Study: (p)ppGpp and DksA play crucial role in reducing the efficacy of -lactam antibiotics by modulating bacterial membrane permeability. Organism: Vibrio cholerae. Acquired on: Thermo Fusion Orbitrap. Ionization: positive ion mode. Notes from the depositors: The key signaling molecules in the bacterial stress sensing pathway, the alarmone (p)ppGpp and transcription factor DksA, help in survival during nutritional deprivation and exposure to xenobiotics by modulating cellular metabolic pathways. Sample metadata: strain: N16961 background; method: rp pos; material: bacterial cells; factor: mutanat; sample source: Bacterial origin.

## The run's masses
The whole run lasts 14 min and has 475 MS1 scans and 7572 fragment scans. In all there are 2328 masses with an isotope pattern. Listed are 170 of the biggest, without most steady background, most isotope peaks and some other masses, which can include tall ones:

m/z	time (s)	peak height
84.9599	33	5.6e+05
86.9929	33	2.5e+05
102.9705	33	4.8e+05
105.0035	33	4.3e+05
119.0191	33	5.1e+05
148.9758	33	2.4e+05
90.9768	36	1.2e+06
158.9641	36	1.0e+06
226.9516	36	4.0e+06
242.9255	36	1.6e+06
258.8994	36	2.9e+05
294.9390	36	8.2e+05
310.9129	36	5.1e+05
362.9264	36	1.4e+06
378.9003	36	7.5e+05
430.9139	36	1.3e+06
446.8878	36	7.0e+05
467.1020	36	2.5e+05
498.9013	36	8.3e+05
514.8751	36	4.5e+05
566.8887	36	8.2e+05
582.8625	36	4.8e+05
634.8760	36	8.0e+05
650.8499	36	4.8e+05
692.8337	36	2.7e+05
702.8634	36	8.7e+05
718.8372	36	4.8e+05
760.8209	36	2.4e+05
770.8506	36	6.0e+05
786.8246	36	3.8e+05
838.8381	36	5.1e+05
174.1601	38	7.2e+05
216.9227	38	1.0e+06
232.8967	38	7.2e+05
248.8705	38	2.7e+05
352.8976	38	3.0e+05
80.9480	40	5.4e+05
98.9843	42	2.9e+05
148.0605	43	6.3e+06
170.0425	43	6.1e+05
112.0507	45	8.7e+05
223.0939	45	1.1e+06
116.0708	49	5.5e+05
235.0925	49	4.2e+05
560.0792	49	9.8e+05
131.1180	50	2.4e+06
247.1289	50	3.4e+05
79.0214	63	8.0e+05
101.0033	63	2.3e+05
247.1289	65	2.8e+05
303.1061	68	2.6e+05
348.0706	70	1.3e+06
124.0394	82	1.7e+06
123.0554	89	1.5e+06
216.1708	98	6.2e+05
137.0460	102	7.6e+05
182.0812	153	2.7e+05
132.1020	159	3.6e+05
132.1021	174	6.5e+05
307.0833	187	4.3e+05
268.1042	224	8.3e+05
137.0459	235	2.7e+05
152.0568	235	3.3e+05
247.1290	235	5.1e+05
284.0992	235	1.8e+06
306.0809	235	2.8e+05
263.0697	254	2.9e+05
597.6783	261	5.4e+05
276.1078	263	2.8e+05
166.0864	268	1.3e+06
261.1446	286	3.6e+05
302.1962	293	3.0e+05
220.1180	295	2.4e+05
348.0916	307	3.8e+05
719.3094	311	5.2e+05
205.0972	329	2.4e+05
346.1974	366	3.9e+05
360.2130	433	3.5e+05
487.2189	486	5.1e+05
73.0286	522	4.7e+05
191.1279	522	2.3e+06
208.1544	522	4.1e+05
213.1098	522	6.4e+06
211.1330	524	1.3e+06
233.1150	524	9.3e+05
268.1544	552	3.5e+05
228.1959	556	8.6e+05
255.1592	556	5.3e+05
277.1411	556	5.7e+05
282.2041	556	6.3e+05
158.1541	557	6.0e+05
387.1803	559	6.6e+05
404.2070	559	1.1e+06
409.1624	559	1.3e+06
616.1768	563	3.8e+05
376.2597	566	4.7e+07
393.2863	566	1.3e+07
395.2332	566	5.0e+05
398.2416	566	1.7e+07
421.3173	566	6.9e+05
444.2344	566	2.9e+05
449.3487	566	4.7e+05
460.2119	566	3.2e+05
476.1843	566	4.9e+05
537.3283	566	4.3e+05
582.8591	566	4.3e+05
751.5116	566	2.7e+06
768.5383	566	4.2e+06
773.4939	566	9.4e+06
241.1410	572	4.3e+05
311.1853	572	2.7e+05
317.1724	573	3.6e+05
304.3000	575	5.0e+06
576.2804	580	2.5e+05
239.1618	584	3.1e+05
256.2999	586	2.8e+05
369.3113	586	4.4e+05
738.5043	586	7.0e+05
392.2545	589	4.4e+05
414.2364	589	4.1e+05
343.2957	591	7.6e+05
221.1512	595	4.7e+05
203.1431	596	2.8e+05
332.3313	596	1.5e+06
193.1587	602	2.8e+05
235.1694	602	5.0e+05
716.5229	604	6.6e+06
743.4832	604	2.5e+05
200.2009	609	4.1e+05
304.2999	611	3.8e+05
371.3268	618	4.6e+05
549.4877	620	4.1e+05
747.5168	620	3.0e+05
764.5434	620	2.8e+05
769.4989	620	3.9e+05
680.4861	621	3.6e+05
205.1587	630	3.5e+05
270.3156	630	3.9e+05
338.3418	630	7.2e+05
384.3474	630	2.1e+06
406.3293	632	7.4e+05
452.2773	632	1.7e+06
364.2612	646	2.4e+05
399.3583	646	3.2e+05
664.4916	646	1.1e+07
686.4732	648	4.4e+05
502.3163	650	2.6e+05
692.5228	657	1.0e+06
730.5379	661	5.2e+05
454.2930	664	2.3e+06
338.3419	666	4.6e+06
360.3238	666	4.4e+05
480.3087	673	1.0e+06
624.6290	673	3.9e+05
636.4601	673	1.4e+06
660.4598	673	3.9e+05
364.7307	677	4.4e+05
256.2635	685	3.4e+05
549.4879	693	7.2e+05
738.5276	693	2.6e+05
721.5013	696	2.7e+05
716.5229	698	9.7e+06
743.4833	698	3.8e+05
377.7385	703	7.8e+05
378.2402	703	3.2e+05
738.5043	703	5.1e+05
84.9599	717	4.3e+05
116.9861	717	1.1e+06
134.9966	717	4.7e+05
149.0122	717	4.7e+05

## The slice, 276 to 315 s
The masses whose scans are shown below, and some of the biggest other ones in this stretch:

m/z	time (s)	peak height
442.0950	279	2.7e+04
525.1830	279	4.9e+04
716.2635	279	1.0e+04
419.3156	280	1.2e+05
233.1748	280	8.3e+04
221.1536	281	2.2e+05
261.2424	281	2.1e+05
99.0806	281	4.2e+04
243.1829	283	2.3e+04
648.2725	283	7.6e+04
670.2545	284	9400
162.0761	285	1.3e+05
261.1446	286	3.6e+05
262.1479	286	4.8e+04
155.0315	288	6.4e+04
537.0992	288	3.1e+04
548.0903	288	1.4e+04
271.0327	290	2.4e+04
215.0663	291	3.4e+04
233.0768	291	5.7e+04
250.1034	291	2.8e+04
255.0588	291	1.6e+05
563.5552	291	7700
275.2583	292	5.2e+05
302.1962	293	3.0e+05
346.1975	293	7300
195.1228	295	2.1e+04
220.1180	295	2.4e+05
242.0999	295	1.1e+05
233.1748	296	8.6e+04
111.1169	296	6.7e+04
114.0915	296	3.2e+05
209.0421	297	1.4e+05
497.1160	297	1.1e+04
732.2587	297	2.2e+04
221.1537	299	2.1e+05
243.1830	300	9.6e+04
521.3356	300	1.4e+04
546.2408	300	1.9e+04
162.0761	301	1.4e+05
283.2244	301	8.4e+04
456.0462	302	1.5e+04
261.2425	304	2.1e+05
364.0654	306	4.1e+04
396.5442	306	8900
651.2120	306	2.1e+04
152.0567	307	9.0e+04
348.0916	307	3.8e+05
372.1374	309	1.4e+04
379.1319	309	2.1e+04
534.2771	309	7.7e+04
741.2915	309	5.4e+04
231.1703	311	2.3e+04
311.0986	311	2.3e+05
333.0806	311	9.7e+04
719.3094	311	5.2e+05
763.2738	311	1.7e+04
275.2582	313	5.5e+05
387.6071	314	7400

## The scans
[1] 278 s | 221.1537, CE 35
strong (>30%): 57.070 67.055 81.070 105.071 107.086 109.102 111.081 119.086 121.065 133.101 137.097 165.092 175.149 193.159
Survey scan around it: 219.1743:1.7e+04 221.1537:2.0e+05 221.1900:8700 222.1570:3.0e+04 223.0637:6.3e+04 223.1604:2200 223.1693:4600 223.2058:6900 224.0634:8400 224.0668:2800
Composition C14H21O2+; not identified further.

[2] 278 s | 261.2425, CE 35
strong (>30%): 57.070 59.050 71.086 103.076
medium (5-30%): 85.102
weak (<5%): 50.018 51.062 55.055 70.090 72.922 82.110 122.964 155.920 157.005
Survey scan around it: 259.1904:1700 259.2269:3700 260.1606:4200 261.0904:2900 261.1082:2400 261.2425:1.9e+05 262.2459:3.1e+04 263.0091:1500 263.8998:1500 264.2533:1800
Likely formula C15H32O3 ([M+H]+, ion C15H33O3+).
Chance of each structure for C15H32O3 [M+H]+:
  1-[2-(2-methoxyethoxy)ethoxy]decane, CCCCCCCCCCOCCOCCOC 45%
  other 55%

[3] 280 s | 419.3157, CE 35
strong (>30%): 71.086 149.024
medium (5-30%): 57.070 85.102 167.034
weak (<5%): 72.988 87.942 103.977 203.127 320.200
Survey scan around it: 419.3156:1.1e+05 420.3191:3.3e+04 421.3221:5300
Ion C26H43O4+; neutral C26H42O4, RDBE 6; structure open.

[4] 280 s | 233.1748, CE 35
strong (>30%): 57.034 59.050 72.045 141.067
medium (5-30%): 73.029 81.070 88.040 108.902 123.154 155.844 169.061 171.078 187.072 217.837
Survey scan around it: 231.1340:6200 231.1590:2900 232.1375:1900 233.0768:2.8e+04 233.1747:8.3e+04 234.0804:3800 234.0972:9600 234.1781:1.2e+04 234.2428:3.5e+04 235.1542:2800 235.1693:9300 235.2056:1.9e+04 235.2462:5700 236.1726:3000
Composition C12H25O4+; not identified further.

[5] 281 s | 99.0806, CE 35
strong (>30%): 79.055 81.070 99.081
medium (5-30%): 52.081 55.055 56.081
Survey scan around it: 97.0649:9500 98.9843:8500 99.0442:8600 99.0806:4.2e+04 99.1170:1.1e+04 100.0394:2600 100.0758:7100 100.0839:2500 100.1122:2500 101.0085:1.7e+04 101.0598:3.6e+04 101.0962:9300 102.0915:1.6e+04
Composition C6H11O+; not identified further.
Chance of each structure for C6H10O [M+H]+:
  Cyclohexanone, O=C1CCCCC1 13%
  1-methyl-2-methylidenecyclobutan-1-ol, C=C1CCC1(C)O 6%
  2-cycloprop-2-en-1-ylpropan-1-ol, CC(CO)C1C=C1 3%
  other 78%

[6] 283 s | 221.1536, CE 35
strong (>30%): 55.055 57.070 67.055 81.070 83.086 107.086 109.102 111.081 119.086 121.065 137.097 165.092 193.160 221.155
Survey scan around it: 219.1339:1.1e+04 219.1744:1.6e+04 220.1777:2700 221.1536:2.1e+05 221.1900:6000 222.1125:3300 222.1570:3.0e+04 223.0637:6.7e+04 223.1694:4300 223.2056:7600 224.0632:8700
Composition C14H21O2+; not identified further.

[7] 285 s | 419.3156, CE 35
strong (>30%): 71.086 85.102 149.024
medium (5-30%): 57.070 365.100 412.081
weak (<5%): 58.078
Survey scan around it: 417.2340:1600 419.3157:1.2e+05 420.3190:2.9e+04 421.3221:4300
Formula only (level 4): C26H42O4, [M+H]+.

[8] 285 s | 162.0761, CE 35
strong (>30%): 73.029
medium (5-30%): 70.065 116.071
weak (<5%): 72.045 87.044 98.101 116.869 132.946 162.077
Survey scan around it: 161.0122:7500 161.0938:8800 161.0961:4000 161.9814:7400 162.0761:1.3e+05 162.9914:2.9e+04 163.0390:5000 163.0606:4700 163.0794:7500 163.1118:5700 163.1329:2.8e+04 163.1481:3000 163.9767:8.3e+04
Composition C6H12NO4+; not identified further.

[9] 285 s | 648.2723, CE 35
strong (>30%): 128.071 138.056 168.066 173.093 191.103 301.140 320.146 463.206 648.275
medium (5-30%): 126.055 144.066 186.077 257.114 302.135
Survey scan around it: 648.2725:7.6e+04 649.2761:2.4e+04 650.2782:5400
Likely formula C26H41N5O14 ([M+H]+, ion C26H42N5O14+).
Chance of each structure:
  CC(=O)NC1C2OCC(O2)C(O)C1OC(C)C(=O)NC(C)C(=O)NC(CCC(=O)NC(CCCC(N)C(=O)O)C(=O)O)C(=O)O as [M+H]+ 21%
  CC(=O)NC1C(O)OC(CO)C(O)C1OC(C)C(=O)NC(C)C(=O)NC(CCC(=O)NC(CCCC(N)C(=O)O)C(=O)O)C(=O)O as [M+H-H2O]+ 13%
  other 66%

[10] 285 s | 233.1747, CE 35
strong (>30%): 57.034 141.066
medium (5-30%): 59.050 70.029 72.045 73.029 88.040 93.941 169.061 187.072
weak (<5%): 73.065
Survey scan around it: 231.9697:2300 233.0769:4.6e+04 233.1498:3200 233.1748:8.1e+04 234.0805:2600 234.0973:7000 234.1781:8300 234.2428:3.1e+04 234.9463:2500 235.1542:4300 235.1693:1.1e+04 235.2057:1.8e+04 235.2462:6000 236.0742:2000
Composition C12H25O4+; not identified further.

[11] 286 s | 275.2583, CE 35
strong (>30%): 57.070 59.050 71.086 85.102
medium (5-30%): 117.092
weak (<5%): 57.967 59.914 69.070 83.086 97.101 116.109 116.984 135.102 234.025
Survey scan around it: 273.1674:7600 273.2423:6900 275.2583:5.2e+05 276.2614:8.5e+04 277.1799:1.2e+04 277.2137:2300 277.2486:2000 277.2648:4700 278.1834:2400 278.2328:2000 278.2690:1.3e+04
Likely formula C16H34O3 ([M+H]+, ion C16H35O3+).
Chance of each structure for C16H34O3 [M+H]+:
  1-(1-decoxypropan-2-yloxy)propan-2-ol, CCCCCCCCCCOCC(C)OCC(C)O 11%
  CC(C)CCCC(C)CCOCC(C)OCC(C)O (in silico) 8%
  other 81%

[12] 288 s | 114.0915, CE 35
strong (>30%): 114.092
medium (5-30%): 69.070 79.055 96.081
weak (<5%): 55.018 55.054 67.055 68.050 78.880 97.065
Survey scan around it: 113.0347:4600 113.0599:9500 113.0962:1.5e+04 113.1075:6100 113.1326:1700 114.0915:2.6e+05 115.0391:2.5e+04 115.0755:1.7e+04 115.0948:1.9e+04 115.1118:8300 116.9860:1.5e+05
Composition C6H12NO+; not identified further.

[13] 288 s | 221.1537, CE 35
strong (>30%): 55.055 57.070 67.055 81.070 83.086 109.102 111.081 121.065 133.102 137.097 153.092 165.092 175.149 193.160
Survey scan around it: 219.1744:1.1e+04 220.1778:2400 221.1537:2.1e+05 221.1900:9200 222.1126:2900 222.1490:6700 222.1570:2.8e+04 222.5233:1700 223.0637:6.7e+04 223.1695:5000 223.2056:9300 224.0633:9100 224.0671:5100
Composition C14H21O2+; not identified further.

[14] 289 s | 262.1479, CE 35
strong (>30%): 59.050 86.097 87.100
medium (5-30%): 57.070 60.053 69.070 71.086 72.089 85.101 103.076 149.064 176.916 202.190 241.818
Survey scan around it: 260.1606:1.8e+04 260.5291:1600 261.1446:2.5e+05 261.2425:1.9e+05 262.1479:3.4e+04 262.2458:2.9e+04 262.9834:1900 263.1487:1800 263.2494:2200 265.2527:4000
Likely formula C11H20N2O5 ([M+H]+, ion C11H21N2O5+). The selected precursor is its M+1 isotope peak.

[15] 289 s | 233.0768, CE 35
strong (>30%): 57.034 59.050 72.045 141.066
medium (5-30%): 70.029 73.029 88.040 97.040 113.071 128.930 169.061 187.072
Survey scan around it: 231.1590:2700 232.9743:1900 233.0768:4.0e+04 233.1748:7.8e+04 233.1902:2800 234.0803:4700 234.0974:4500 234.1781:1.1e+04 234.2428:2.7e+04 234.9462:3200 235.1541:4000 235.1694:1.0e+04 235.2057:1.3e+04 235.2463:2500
Tentatively CC(NC(=O)C(=O)NC(C)C(=O)O)C(=O)O (C8H12N2O6, [M+H]+). The spectrum may be mixed.
Chance of each structure for C8H12N2O6 [M+H]+:
  CC(NC(=O)C(=O)NC(C)C(=O)O)C(=O)O 64%
  other 36%

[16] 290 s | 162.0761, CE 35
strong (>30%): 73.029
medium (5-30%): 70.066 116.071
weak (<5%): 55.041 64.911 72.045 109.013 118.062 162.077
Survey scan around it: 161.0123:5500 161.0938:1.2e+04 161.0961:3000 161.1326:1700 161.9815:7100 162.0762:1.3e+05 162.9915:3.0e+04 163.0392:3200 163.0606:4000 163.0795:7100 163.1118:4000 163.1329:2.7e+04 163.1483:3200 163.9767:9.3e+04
Composition C6H12NO4+; not identified further.

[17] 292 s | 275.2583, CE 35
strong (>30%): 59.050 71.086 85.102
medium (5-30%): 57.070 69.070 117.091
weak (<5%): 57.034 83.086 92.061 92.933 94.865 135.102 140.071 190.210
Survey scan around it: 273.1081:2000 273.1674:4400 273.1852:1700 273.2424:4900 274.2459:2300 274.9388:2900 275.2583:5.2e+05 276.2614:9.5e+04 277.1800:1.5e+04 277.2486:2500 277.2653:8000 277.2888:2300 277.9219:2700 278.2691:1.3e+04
Likely formula C16H34O3 ([M+H]+, ion C16H35O3+).
Chance of each structure for C16H34O3 [M+H]+:
  1-(1-decoxypropan-2-yloxy)propan-2-ol, CCCCCCCCCCOCC(C)OCC(C)O 11%
  CC(C)CCCC(C)CCOCC(C)OCC(C)O (in silico) 8%
  other 81%

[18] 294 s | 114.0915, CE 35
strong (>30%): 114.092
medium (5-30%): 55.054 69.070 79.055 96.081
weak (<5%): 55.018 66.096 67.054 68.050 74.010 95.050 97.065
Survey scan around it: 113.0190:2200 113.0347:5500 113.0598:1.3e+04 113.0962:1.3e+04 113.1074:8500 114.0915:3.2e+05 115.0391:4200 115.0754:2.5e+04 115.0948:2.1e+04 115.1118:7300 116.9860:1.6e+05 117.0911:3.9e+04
Composition C6H12NO+; not identified further.

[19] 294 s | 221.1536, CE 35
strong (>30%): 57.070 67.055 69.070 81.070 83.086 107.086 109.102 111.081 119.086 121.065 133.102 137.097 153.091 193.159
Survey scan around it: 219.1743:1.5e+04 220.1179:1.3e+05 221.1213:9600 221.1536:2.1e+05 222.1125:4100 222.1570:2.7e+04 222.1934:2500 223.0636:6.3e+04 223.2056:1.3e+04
Composition C14H21O2+; not identified further.

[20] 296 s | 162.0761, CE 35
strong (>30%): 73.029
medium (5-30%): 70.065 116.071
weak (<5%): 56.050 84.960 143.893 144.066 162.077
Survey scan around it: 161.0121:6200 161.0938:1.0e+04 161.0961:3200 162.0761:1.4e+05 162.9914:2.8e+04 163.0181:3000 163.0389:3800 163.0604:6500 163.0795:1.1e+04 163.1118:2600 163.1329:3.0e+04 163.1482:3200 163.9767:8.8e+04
Composition C6H12NO4+; not identified further.

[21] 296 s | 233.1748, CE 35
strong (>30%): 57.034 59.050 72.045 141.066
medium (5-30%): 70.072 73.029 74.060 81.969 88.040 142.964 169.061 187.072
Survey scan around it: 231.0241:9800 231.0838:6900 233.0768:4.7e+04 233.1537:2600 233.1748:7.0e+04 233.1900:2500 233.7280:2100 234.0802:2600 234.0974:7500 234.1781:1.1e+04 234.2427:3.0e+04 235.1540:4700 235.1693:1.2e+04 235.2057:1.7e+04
Composition C12H25O4+; not identified further.

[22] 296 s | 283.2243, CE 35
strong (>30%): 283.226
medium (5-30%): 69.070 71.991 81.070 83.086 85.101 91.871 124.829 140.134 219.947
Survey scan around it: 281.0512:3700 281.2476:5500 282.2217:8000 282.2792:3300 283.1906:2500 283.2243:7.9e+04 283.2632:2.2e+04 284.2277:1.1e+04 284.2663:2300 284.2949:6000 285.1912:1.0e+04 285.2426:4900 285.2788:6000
Composition C15H32NaO3+; not identified further. This ion alone may not settle the call.

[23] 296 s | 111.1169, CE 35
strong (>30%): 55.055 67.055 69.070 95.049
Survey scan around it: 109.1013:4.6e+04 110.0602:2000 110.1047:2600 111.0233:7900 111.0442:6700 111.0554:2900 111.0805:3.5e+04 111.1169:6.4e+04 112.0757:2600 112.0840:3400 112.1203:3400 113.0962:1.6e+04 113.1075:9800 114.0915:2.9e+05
Composition C8H15+; not identified further.

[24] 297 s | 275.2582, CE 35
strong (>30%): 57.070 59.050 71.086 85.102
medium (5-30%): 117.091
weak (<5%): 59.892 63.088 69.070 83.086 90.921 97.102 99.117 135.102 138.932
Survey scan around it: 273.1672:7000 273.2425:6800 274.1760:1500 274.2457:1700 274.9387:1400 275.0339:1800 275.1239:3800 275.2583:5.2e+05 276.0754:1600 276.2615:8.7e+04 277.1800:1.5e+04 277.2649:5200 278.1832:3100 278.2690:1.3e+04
Likely formula C16H34O3 ([M+H]+, ion C16H35O3+).
Chance of each structure for C16H34O3 [M+H]+:
  1-(1-decoxypropan-2-yloxy)propan-2-ol, CCCCCCCCCCOCC(C)OCC(C)O 11%
  CC(C)CCCC(C)CCOCC(C)OCC(C)O (in silico) 8%
  other 81%

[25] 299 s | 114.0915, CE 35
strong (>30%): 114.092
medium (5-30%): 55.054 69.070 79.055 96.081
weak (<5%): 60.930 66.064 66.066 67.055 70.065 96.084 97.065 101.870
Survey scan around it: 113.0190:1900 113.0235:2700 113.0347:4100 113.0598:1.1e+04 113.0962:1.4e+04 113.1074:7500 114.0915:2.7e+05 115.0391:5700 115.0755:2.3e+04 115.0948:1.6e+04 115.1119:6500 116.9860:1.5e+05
Composition C6H12NO+; not identified further.

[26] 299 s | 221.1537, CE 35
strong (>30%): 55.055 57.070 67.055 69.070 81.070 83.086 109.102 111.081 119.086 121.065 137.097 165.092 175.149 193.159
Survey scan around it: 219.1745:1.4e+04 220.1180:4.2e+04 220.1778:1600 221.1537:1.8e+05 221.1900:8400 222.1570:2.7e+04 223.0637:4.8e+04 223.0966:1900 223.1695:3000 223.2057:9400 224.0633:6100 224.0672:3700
Composition C14H21O2+; not identified further.

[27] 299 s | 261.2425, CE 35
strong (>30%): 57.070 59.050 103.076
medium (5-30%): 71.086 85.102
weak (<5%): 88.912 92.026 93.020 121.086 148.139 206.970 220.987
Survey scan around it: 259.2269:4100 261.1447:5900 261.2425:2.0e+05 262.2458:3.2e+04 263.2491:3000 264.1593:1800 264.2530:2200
Likely formula C15H32O3 ([M+H]+, ion C15H33O3+).
Chance of each structure for C15H32O3 [M+H]+:
  1-[2-(2-methoxyethoxy)ethoxy]decane, CCCCCCCCCCOCCOCCOC 45%
  other 55%

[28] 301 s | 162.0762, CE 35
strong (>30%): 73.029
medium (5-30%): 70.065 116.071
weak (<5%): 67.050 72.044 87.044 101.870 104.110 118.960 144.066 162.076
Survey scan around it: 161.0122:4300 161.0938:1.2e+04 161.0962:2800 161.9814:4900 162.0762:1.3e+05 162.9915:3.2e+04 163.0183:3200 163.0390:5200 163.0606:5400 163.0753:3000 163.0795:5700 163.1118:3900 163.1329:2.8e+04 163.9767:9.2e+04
Composition C6H12NO4+; not identified further.

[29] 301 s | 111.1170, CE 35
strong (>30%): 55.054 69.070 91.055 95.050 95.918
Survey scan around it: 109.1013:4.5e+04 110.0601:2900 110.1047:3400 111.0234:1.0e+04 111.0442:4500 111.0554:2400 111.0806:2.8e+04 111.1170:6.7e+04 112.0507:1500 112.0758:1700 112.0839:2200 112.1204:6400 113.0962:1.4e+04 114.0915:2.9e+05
Composition C8H15+; not identified further.

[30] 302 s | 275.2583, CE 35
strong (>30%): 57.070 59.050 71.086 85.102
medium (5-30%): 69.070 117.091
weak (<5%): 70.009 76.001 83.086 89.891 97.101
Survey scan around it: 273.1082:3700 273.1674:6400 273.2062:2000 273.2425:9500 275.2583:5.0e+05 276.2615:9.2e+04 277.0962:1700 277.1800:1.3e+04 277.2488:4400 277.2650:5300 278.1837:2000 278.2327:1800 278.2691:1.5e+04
Likely formula C16H34O3 ([M+H]+, ion C16H35O3+).
Chance of each structure for C16H34O3 [M+H]+:
  1-(1-decoxypropan-2-yloxy)propan-2-ol, CCCCCCCCCCOCC(C)OCC(C)O 11%
  CC(C)CCCC(C)CCOCC(C)OCC(C)O (in silico) 8%
  other 81%

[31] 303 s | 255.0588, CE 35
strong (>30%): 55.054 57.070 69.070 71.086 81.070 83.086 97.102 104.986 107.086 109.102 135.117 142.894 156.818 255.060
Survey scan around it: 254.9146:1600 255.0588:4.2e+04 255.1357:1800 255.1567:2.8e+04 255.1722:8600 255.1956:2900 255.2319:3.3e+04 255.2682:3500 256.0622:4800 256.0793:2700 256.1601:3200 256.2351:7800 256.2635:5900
This mass peaks at the same time as that of scan 15, and the two masses fit one molecule, C8H12N2O6, as [M+H]+ there and [M+Na]+ here. The ion is then C8H12N2NaO6+.

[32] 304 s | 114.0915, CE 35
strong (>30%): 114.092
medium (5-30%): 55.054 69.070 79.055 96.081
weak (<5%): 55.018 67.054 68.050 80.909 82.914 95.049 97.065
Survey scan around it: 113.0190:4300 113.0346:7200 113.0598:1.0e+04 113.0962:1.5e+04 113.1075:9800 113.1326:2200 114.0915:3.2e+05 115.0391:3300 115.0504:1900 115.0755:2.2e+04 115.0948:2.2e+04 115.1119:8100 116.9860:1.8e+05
Composition C6H12NO+; not identified further.

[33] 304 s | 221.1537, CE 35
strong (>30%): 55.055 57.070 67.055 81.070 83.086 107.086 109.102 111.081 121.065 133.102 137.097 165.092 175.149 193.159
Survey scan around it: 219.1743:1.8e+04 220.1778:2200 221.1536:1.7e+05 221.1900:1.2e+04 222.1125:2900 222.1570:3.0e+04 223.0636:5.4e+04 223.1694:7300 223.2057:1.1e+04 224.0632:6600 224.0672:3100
Composition C14H21O2+; not identified further.

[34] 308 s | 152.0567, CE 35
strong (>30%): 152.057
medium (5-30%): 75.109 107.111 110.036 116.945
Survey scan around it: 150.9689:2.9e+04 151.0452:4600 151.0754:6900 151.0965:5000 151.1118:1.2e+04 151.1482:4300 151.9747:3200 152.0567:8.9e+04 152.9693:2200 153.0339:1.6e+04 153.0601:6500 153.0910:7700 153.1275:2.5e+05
Composition C5H6N5O+; not identified further.

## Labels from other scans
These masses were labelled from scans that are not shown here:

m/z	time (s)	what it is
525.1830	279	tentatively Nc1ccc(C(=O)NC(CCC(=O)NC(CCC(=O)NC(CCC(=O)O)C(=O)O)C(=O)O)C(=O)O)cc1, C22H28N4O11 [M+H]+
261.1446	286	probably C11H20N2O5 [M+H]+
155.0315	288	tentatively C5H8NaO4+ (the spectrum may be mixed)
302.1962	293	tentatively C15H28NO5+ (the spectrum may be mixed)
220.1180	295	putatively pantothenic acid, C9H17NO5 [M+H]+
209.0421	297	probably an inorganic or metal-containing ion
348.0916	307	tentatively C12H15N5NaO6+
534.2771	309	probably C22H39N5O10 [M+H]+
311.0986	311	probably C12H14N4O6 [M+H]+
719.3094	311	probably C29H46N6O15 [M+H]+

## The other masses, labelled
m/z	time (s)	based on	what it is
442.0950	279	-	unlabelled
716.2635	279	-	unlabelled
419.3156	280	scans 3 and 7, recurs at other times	probably C26H42O4 [M+H]+ (perhaps background, or a peak's tail)
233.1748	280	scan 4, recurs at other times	C12H25O4+ (perhaps background, or a peak's tail)
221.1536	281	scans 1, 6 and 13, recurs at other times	C14H21O2+ (perhaps background, or a peak's tail)
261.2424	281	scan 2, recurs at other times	probably C15H32O3 [M+H]+ (perhaps background, or a peak's tail)
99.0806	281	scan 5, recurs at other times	C6H11O+ (perhaps background, or a peak's tail)
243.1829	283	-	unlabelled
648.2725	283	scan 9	probably C26H41N5O14 [M+H]+
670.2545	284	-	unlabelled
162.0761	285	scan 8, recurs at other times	C6H12NO4+ (perhaps background, or a peak's tail)
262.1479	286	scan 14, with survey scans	probably an isotope peak of 261.1446
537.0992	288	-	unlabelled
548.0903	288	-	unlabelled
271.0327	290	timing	probably [M+K]+ of the molecule that gives 233.0768 (tentatively CC(NC(=O)C(=O)NC(C)C(=O)O)C(=O)O)
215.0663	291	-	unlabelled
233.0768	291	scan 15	tentatively CC(NC(=O)C(=O)NC(C)C(=O)O)C(=O)O, C8H12N2O6 [M+H]+ (the spectrum may be mixed)
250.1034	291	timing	probably [M+NH4]+ of the molecule that gives 233.0768 (tentatively CC(NC(=O)C(=O)NC(C)C(=O)O)C(=O)O)
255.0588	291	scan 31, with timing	probably [M+Na]+ of the molecule that gives 233.0768 (tentatively CC(NC(=O)C(=O)NC(C)C(=O)O)C(=O)O)
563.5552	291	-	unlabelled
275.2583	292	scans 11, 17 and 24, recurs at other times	probably C16H34O3 [M+H]+ (perhaps background, or a peak's tail)
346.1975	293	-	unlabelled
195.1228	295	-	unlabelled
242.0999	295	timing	probably [M+Na]+ of the molecule that gives 220.1180 (putatively pantothenic acid)
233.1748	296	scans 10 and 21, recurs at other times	C12H25O4+ (perhaps background, or a peak's tail)
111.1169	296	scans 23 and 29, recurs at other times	C8H15+ (perhaps background, or a peak's tail)
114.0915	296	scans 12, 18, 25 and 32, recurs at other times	C6H12NO+ (perhaps background, or a peak's tail)
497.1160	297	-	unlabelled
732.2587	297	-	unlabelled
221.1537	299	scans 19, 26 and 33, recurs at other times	C14H21O2+ (perhaps background, or a peak's tail)
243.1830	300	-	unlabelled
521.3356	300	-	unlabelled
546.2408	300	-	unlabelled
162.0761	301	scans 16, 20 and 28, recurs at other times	C6H12NO4+ (perhaps background, or a peak's tail)
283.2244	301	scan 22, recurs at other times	probably C15H32NaO3+ (perhaps background, or a peak's tail)
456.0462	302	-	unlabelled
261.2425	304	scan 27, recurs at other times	probably C15H32O3 [M+H]+ (perhaps background, or a peak's tail)
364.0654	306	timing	probably [M+K]+ of the molecule that gives 348.0916 (tentatively C12H15N5O6)
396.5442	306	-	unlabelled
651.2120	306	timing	probably [2M+H]+ of the molecule that gives 348.0916 (tentatively C12H15N5O6)
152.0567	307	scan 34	probably C5H6N5O+
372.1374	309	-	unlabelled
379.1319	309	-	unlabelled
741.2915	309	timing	probably [M+Na]+ of the molecule that gives 719.3094 (C29H46N6O15)
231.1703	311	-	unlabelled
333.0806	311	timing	probably [M+Na]+ of the molecule that gives 311.0986 (C12H14N4O6)
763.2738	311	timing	probably [M+2Na-H]+ of the molecule that gives 719.3094 (C29H46N6O15)
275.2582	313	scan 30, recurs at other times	probably C16H34O3 [M+H]+ (perhaps background, or a peak's tail)
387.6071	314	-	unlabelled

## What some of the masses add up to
- At 291 s, 4 masses probably come from one molecule, tentatively CC(NC(=O)C(=O)NC(C)C(=O)O)C(=O)O (C8H12N2O6): 233.0768 [M+H]+, 255.0588 [M+Na]+, 250.1034 [M+NH4]+ and 271.0327 [M+K]+.
- At 295 s, 2 masses probably come from one molecule, putatively pantothenic acid (C9H17NO5): 220.1180 [M+H]+ and 242.0999 [M+Na]+.
- At 307 s, 3 masses probably come from one molecule, C12H15N5O6: 348.0916 [M+Na]+, 364.0654 [M+K]+ and 651.2120 [2M+H]+.
- At 311 s, 3 masses probably come from one molecule, C29H46N6O15: 719.3094 [M+H]+, 741.2915 [M+Na]+ and 763.2738 [M+2Na-H]+.
- At 311 s, 2 masses probably come from one molecule, C12H14N4O6: 311.0986 [M+H]+ and 333.0806 [M+Na]+.